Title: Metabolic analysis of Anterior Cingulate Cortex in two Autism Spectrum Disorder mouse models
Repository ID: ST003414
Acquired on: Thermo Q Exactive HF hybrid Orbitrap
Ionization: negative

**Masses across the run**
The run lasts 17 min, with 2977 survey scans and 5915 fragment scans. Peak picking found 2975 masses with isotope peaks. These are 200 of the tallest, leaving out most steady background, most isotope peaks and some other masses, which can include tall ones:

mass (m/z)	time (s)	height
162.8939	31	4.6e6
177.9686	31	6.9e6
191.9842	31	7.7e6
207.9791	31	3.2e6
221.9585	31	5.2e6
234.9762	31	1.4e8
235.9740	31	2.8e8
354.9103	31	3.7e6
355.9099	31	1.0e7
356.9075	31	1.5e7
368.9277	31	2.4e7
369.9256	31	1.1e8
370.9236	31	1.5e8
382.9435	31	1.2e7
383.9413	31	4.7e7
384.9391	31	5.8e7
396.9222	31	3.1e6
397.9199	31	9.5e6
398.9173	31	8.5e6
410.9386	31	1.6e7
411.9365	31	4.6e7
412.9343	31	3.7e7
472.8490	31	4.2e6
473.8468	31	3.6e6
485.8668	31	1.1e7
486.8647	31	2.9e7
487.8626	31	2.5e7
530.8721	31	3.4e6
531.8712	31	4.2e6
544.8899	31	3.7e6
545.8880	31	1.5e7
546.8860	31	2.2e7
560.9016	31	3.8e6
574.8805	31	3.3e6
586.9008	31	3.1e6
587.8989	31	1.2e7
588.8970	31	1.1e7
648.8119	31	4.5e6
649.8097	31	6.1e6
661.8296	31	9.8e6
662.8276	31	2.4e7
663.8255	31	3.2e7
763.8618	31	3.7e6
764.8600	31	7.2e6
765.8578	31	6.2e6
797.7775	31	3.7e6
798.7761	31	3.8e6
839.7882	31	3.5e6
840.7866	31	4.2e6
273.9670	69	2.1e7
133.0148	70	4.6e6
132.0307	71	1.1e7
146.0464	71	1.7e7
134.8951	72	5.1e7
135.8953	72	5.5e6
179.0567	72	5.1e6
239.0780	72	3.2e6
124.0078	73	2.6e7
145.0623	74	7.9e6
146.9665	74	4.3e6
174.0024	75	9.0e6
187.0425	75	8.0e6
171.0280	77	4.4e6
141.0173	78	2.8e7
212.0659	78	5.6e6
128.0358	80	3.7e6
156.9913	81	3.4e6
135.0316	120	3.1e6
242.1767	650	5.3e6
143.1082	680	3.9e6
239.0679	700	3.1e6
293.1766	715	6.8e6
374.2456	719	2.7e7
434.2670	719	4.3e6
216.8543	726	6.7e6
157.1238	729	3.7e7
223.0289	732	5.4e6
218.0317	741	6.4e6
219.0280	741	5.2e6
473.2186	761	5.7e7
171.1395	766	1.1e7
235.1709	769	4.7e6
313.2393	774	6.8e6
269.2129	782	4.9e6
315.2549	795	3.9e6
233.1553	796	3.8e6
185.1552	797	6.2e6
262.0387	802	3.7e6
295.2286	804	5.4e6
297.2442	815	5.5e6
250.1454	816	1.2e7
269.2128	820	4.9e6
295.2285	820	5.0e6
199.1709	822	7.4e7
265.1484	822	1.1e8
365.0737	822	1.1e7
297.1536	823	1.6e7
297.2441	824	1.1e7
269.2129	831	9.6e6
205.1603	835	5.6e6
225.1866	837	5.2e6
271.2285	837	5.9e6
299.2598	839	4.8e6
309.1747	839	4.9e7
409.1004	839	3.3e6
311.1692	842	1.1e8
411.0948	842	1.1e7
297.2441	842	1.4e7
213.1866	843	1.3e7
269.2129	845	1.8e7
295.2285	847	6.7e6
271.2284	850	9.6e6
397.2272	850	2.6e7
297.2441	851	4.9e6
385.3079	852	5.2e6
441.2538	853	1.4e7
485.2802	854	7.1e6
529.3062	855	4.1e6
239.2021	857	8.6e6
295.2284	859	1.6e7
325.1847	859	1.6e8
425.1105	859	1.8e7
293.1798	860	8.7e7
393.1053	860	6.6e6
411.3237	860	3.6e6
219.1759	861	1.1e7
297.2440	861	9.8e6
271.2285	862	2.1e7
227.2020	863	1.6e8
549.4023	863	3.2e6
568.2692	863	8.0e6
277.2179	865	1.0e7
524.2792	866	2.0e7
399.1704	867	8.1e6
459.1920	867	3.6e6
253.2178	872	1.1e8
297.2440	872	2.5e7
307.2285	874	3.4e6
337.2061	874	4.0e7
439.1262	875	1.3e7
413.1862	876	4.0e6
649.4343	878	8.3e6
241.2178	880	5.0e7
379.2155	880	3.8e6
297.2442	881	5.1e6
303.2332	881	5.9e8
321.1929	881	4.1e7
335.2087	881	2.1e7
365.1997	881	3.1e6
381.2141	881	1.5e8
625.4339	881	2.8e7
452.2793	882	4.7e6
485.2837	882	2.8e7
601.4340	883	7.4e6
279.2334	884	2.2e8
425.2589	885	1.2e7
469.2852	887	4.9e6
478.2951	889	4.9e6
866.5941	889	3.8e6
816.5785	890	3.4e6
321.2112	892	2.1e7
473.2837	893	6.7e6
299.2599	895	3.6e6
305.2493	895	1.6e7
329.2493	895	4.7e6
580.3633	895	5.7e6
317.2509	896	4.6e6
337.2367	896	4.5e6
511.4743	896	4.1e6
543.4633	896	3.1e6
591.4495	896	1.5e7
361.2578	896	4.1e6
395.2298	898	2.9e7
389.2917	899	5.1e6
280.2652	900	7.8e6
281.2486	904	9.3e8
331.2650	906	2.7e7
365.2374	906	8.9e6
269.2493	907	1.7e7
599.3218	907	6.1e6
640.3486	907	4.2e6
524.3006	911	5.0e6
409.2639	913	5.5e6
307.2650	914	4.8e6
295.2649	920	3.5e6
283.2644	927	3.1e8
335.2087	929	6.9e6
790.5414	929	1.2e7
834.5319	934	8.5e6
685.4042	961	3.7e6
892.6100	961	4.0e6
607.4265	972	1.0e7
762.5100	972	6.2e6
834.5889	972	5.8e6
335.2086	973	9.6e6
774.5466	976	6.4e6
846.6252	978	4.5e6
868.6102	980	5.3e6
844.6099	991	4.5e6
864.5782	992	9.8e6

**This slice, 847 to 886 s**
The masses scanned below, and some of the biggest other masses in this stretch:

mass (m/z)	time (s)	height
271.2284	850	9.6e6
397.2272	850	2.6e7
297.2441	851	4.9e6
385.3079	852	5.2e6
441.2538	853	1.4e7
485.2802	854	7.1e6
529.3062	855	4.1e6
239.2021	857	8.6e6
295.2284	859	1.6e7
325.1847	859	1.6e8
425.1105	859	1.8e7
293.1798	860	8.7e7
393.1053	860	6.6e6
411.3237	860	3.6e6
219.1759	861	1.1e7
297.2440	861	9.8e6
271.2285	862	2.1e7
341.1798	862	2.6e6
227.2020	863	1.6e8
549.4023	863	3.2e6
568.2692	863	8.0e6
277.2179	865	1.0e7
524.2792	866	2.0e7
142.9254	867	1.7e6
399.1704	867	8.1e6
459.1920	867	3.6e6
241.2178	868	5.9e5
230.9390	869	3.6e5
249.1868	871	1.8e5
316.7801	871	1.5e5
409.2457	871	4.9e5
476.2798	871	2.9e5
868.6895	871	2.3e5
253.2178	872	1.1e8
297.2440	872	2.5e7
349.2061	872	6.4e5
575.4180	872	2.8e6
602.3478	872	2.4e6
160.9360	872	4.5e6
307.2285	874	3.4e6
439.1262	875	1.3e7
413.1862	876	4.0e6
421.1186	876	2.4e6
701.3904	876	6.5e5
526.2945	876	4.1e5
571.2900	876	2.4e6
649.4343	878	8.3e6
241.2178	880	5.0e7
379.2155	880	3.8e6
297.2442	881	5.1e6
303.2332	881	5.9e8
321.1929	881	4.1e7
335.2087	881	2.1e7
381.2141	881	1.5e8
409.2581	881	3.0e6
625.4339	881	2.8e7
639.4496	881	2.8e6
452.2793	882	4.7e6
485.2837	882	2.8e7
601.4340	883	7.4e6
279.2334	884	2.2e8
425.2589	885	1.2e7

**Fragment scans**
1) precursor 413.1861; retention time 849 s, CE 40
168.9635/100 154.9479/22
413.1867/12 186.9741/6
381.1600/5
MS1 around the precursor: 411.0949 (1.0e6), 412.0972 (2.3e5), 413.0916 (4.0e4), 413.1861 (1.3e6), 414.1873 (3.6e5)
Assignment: Candidate ion formulas, none certain: C17H33O9S-, score 0.29.

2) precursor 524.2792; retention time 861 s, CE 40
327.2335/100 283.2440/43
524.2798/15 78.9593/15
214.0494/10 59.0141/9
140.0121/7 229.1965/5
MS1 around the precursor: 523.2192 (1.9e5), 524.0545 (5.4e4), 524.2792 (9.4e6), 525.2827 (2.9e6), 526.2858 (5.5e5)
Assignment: lysophosphatidylethanolamine; LPE 22:6; C27H44NO7P; [M-H]-.
Annotated peaks:
- 524.2798 C27H43NO7P- (precursor)
- 327.2335 C22H31O2-
- 283.2440 C21H31-
- 229.1965 C17H25-
- 214.0494 C5H13NO6P-
- 140.0121 C2H7NO4P-
- 78.9593 O3P-
- 59.0141 C2H3O2-

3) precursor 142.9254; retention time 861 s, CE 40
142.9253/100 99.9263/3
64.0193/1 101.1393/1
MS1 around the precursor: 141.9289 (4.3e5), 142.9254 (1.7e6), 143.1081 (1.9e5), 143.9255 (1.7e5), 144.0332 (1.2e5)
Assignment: Best ion formula, uncertain: C3BrN2-. A better scan would help confirm this.

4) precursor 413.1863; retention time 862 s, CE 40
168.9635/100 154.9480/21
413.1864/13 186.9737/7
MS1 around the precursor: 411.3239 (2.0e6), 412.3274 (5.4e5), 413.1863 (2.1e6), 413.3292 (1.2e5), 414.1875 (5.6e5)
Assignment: Candidate ion formulas, none certain: C17H33O9S-, score 0.10.

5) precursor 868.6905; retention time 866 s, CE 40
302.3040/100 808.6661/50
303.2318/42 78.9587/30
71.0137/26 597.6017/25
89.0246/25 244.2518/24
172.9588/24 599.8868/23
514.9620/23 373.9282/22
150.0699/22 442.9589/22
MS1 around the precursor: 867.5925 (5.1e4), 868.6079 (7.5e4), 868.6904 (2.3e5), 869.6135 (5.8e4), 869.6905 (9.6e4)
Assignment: Best ion formula, uncertain: C50H94NO10-.

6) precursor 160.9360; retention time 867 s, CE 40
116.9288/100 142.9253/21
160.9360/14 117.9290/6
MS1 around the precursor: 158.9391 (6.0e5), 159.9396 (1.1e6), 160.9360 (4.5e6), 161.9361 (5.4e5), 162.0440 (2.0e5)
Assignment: Reads as inorganic or metal-containing ion. Confidence 0.80.

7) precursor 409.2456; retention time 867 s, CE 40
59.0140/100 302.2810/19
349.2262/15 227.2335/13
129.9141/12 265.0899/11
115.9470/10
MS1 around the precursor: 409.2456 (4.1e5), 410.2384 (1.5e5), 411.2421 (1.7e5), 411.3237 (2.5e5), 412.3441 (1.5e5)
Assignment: Best ion formula, uncertain: C19H37O9-. A better scan would help confirm this. Confidence 0.70.
Annotated peaks:
- 59.0140 C2H3O2-

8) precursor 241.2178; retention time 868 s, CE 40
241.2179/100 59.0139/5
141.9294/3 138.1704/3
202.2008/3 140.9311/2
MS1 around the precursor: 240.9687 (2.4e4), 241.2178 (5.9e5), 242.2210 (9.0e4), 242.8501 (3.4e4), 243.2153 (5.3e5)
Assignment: Best ion formula, uncertain: C15H29O2-.

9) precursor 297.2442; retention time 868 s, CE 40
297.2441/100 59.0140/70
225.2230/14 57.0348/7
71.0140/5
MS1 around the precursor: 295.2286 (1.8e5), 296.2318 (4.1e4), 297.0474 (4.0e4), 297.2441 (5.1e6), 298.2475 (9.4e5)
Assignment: Ion formula C18H33O3-; adduct and structure open. Confidence 1.00. Class: Fatty Acyls.
Annotated peaks:
- 297.2441 C18H33O3- (precursor)
- 225.2230 C15H29O-
- 71.0140 C3H3O2-
- 59.0140 C2H3O2-
- 57.0348 C3H5O-

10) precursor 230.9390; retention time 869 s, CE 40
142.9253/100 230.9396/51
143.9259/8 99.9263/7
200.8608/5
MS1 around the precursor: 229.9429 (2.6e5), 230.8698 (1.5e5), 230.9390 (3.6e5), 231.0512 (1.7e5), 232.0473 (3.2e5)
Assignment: Reads as inorganic or metal-containing ion. Confidence 0.80.

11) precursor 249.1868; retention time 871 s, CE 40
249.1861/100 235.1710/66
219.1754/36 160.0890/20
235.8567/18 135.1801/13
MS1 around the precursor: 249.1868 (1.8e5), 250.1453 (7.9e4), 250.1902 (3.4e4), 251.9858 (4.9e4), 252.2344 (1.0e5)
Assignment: Ion C16H25O2-, likely [M-H]- of C16H26O2; structure open. Confidence 0.75.
Annotated peaks:
- 249.1861 C16H25O2- (precursor)
- 235.1710 C15H23O2-
- 219.1754 C15H23O-
- 160.0890 C11H12O-•

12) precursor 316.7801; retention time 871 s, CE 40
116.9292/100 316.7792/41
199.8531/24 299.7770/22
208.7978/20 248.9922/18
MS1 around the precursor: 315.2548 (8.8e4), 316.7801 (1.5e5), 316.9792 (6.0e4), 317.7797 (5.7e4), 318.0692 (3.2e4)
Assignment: Reads as inorganic or metal-containing ion. Confidence 0.80.

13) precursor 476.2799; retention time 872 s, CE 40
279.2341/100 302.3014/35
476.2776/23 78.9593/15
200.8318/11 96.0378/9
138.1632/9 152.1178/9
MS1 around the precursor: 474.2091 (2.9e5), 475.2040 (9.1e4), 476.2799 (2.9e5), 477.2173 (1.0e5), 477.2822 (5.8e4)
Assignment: Likely the lipid LPE 18:2 (C23H44NO7P, [M-H]-). Confidence 0.73.
Annotated peaks:
- 476.2776 C23H43NO7P- (precursor)
- 279.2341 C18H31O2-
- 78.9593 O3P-

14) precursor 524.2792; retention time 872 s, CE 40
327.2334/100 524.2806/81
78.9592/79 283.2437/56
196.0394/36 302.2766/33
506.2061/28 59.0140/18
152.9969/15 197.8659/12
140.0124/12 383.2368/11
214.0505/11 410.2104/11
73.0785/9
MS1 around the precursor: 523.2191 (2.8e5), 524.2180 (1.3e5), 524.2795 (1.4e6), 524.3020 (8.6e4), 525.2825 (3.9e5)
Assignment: lysophosphatidylethanolamine; LPE 22:6; C27H44NO7P; [M-H]-.
Annotated peaks:
- 524.2806 C27H43NO7P- (precursor)
- 410.2104 C21H33NO5P-
- 383.2368 C21H36O4P-
- 327.2334 C22H31O2-
- 283.2437 C21H31-
- 196.0394 C5H11NO5P-
- 152.9969 C3H6O5P-
- 140.0124 C2H7NO4P-
- 78.9592 O3P-
- 59.0140 C2H3O2-

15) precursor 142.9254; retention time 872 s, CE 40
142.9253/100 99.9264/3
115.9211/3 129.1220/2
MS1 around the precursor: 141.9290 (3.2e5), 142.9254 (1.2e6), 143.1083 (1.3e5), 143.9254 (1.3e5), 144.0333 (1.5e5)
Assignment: Best ion formula, uncertain: C3BrN2-. A better scan would help confirm this.

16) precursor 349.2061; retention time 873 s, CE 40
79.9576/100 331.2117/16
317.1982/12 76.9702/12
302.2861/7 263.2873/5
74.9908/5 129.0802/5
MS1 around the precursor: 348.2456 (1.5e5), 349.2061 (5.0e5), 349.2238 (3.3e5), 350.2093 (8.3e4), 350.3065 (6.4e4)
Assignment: Candidate ion formulas, none certain: C17H33O5S-, score 0.11.

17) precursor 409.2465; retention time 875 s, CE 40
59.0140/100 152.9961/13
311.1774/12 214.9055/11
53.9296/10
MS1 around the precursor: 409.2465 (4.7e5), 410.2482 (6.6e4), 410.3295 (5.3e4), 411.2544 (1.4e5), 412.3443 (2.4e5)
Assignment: Best ion formula, uncertain: C19H37O9-. A better scan would help confirm this. Confidence 0.70.
Annotated peaks:
- 59.0140 C2H3O2-

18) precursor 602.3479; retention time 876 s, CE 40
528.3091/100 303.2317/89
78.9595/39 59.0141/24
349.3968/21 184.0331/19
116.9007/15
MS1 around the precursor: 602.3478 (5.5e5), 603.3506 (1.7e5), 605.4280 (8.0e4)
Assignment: Best ion formula, uncertain: C30H53NO9P-.

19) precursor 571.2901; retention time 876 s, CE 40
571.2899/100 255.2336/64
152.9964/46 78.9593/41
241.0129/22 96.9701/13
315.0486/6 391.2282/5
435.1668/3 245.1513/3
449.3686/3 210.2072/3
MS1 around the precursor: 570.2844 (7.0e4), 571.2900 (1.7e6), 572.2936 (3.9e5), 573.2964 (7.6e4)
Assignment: Level 3: LPI 16:0 | C25H49O12P | [M-H]-.
Annotated peaks:
- 571.2899 C25H48O12P- (precursor)
- 315.0486 C9H16O10P-
- 255.2336 C16H31O2-
- 241.0129 C6H10O8P-
- 152.9964 C3H6O5P-
- 96.9701 H2O4P-
- 78.9593 O3P-

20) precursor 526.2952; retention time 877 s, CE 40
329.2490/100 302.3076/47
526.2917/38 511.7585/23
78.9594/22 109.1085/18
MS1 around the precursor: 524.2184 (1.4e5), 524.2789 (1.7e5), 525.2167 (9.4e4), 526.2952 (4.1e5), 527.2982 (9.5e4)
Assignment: Likely the lipid LPE 22:5 (C27H46NO7P, [M-H]-). Confidence 0.74.
Annotated peaks:
- 526.2917 C27H45NO7P- (precursor)
- 329.2490 C22H33O2-
- 302.3076 C18H40NO2-
- 78.9594 O3P-

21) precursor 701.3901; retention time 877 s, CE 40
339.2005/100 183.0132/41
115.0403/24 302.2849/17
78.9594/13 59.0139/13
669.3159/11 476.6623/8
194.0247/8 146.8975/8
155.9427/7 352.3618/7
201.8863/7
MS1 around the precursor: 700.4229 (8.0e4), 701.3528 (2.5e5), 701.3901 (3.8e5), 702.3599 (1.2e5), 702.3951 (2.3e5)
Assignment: No confident match or formula.

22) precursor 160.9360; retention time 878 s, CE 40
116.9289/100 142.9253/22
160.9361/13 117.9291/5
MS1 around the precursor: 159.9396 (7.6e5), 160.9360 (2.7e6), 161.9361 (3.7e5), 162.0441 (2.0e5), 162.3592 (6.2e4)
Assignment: Reads as inorganic or metal-containing ion. Confidence 0.80.

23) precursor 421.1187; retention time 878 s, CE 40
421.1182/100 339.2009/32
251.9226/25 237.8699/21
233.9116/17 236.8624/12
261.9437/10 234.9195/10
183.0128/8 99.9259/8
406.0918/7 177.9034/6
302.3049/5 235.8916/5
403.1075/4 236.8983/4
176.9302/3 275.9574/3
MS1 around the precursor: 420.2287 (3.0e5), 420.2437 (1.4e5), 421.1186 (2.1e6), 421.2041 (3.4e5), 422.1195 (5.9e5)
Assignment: Neutral losses: H2O to 403.1075.

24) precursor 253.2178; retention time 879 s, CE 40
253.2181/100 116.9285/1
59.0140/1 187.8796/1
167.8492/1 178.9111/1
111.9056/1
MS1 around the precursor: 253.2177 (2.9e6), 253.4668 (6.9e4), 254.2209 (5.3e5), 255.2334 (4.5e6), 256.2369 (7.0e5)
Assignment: Ion formula C16H29O2-; adduct and structure open. A better scan would help confirm this.

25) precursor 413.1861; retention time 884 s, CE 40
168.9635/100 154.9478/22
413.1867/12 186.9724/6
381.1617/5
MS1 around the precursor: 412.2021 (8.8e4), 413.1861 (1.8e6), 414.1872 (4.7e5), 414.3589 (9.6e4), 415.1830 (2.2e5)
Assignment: Candidate ion formulas, none certain: C17H33O9S-, score 0.41.

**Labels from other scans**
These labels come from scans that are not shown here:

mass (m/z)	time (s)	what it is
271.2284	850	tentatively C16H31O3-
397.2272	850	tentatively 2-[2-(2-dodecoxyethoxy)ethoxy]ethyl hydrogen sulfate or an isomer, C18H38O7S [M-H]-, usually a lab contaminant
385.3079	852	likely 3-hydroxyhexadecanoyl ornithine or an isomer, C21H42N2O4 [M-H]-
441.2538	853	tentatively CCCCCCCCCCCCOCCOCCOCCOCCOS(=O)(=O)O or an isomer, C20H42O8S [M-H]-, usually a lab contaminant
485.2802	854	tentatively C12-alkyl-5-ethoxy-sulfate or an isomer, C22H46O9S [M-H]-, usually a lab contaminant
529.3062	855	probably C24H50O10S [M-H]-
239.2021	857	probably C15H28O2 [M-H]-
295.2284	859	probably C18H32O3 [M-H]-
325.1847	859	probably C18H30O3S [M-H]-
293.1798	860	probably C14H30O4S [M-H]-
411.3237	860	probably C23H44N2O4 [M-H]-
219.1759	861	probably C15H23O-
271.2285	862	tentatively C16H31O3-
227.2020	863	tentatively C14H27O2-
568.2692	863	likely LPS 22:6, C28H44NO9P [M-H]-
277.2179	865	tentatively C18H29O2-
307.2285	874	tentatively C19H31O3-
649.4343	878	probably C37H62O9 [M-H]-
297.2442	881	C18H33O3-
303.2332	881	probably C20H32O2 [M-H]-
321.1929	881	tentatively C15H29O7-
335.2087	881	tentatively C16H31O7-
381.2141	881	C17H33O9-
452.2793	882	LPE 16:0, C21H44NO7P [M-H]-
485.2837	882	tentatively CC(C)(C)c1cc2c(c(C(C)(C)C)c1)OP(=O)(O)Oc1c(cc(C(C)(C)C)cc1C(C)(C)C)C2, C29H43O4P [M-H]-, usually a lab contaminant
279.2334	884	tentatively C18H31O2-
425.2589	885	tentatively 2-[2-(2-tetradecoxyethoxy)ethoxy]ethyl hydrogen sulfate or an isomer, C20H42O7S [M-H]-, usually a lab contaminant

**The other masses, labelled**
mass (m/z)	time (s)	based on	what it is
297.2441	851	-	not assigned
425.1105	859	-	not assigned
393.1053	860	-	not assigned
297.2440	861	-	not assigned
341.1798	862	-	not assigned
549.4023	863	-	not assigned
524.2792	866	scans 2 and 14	LPE 22:6, C27H44NO7P [M-H]-
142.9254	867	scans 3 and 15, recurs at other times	tentatively C3BrN2- (perhaps background, or a peak's tail)
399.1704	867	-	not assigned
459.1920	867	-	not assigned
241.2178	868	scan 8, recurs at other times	tentatively C15H29O2- (perhaps background, or a peak's tail)
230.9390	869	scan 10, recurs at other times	probably an inorganic or metal-containing ion (perhaps background, or a peak's tail)
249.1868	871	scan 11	probably C16H26O2 [M-H]-
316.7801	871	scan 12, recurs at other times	probably an inorganic or metal-containing ion (perhaps background, or a peak's tail)
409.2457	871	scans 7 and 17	tentatively C19H37O9-
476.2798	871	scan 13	likely LPE 18:2, C23H44NO7P [M-H]-
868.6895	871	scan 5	tentatively C50H94NO10-
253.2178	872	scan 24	probably C16H29O2-
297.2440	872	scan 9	C18H33O3-
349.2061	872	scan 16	not assigned
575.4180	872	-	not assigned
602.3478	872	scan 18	tentatively C30H53NO9P-
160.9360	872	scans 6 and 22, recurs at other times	probably an inorganic or metal-containing ion (perhaps background, or a peak's tail)
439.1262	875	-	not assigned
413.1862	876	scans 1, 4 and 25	not assigned
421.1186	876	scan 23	not assigned
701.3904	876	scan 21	not assigned
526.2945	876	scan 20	likely LPE 22:5, C27H46NO7P [M-H]-
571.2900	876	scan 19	LPI 16:0, C25H49O12P [M-H]-
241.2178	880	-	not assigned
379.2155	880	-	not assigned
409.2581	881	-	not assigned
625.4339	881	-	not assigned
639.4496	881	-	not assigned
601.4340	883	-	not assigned